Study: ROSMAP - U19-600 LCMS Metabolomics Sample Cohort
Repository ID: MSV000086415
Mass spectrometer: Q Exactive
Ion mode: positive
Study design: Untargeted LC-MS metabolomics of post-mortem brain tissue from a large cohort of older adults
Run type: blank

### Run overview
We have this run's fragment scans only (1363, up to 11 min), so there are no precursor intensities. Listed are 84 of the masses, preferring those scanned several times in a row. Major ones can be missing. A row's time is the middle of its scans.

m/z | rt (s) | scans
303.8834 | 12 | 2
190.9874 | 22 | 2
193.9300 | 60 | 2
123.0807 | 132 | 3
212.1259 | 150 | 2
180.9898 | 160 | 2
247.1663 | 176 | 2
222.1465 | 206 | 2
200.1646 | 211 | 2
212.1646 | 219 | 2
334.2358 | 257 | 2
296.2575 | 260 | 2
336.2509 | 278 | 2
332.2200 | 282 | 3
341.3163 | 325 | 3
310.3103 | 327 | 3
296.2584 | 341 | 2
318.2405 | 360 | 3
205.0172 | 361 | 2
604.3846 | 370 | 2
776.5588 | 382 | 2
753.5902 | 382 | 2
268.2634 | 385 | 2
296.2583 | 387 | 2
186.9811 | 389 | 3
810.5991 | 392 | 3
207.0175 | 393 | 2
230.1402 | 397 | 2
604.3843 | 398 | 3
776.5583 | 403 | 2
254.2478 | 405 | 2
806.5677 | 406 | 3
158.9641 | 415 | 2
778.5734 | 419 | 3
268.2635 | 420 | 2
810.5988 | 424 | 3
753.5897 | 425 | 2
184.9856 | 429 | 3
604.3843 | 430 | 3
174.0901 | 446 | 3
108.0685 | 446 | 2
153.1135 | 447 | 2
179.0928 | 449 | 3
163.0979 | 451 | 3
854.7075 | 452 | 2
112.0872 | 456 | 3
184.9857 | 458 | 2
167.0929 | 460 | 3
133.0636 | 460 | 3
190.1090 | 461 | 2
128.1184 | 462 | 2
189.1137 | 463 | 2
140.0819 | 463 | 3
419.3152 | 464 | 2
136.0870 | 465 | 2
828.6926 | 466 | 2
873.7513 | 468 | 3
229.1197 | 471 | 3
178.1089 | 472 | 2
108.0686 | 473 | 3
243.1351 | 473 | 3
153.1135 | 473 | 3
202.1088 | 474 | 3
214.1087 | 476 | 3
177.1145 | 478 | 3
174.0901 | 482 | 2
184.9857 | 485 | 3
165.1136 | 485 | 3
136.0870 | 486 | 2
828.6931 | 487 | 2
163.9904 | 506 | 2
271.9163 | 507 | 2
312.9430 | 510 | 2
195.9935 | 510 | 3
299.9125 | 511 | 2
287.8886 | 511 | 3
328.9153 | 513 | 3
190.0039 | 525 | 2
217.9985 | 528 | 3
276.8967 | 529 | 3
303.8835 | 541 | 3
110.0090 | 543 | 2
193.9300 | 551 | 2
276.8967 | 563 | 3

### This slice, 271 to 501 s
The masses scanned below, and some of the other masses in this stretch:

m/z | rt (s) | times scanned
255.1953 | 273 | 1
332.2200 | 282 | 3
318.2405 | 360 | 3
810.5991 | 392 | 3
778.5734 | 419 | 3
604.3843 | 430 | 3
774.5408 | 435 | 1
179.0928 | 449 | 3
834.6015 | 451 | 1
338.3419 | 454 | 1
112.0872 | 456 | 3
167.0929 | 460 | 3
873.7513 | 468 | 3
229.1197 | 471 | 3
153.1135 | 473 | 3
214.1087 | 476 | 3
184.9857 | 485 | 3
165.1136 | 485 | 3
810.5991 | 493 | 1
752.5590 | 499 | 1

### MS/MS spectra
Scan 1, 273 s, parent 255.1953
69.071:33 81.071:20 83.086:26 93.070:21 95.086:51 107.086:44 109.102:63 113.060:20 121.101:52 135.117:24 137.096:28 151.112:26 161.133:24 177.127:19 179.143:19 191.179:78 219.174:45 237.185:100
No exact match. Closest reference: 1-methyl-4-(6-methylhept-5-en-2-yl)-2,3-dioxabicyclo[2.2.2]oct-5-ene, CC(C)=CCCC(C)C12C=CC(C)(CC1)OO2 ([M+H]+ 237.1849), shifted by +18.0106 (+H2O). (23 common, 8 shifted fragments) Ion formula C15H27O3+. The formula is firmer than the structure.
Peak formulas, by exact mass:
- 69.071 C5H9+
- 81.071 C6H9+
- 83.086 C6H11+
- 93.070 C7H9+
- 95.086 C7H11+
- 107.086 C8H11+
- 109.102 C8H13+
- 113.060 C6H9O2+
- 121.101 C9H13+
- 135.117 C10H15+
- 137.096 C9H13O+
- 151.112 C10H15O+
- 161.133 C12H17+
- 177.127 C12H17O+
- 179.143 C12H19O+
- 191.179 C14H23+
- 219.174 C15H23O+
- 237.185 C15H25O2+

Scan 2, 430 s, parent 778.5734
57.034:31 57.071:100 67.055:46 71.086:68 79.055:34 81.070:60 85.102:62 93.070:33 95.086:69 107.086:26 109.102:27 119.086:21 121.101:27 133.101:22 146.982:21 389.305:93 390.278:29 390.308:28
Composition C45H81NO7P+; not identified further. (p = 0.92). Likely class: Glycerophospholipids.
Peak formulas, by exact mass:
- 57.034 C3H5O+
- 57.071 C4H9+
- 67.055 C5H7+
- 71.086 C5H11+
- 79.055 C6H7+
- 81.070 C6H9+
- 85.102 C6H13+
- 93.070 C7H9+
- 95.086 C7H11+
- 107.086 C8H11+
- 109.102 C8H13+
- 119.086 C9H11+
- 121.101 C9H13+
- 133.101 C10H13+
- 390.278 C20H41NO4P+

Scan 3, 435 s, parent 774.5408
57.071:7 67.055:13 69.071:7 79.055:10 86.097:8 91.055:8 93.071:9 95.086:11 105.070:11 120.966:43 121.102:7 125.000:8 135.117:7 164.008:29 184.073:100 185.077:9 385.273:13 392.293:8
Best ion formula, uncertain: C45H77NO7P+. This ion alone may not settle the call. (p = 0.57).
Peak formulas, by exact mass:
- 57.071 C4H9+
- 67.055 C5H7+
- 69.071 C5H9+
- 79.055 C6H7+
- 86.097 C5H12N+
- 91.055 C7H7+
- 93.071 C7H9+
- 95.086 C7H11+
- 105.070 C8H9+
- 121.102 C9H13+
- 125.000 C2H6O4P+
- 135.117 C10H15+
- 184.073 C5H15NO4P+
- 392.293 C20H43NO4P+

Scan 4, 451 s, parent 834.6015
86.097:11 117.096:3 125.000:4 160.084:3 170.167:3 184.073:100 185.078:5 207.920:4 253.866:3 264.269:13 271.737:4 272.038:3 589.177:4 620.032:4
Fragments are those of a phosphatidylcholine. Mass fits PC 40:6, C48H84NO8P, as [M+H]+. Sum composition; the individual chains are not resolved.
Peak formulas, by exact mass:
- 86.097 C5H12N+
- 125.000 C2H6O4P+
- 184.073 C5H15NO4P+
- 264.269 C18H34N+

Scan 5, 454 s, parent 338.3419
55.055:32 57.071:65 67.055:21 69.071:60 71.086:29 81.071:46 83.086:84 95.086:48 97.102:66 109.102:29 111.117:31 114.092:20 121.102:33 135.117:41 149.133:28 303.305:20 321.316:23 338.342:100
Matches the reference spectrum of FA 22:1 amide: C22H43NO, ion [M+H]+. Double-bond position and branching are not determined. Compound class: fatty acid amide.
Peak formulas, by exact mass:
- 55.055 C4H7+
- 57.071 C4H9+
- 67.055 C5H7+
- 69.071 C5H9+
- 71.086 C5H11+
- 81.071 C6H9+
- 83.086 C6H11+
- 95.086 C7H11+
- 97.102 C7H13+
- 109.102 C8H13+
- 111.117 C8H15+
- 114.092 C6H12NO+
- 121.102 C9H13+
- 135.117 C10H15+
- 149.133 C11H17+
- 303.305 C22H39+
- 321.316 C22H41O+
- 338.342 C22H44NO+ precursor

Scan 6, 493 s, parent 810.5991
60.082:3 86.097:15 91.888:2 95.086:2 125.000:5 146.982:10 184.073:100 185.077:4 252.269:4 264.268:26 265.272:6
[M+H]+ of PC 38:4, C46H84NO8P. (p = 0.97).
Peak formulas, by exact mass:
- 86.097 C5H12N+
- 125.000 C2H6O4P+
- 184.073 C5H15NO4P+
- 264.268 C18H34N+

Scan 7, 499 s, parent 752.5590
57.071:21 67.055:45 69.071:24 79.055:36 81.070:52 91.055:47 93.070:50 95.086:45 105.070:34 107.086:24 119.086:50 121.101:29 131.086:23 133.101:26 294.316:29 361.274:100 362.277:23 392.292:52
Composition C43H79NO7P+; not identified further. (p = 1.00).
Peak formulas, by exact mass:
- 57.071 C4H9+
- 67.055 C5H7+
- 69.071 C5H9+
- 79.055 C6H7+
- 81.070 C6H9+
- 91.055 C7H7+
- 93.070 C7H9+
- 95.086 C7H11+
- 105.070 C8H9+
- 107.086 C8H11+
- 119.086 C9H11+
- 121.101 C9H13+
- 131.086 C10H11+
- 133.101 C10H13+
- 294.316 C20H40N+
- 361.274 C23H37O3+
- 392.292 C20H43NO4P+

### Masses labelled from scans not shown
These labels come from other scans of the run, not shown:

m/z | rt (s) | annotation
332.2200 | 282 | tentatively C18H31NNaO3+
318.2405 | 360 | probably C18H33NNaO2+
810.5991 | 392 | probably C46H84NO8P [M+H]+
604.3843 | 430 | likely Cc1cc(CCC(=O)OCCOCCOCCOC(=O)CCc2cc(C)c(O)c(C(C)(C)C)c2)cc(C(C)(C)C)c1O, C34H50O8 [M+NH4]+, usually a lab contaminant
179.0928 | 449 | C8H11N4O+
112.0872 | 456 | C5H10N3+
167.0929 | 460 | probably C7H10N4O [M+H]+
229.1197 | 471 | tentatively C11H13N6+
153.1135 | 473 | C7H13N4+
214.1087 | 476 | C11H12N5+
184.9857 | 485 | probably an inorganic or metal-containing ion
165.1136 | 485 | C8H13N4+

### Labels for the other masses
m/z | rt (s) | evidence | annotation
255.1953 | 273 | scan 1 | C15H27O3+
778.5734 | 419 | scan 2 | C45H81NO7P+
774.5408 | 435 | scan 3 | tentatively C45H77NO7P+
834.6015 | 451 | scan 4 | PC 40:6, C48H84NO8P [M+H]+
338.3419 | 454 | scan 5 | putatively FA 22:1 amide, C22H43NO [M+H]+, usually a lab contaminant
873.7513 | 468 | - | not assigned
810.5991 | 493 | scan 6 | PC 38:4, C46H84NO8P [M+H]+
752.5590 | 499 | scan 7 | C43H79NO7P+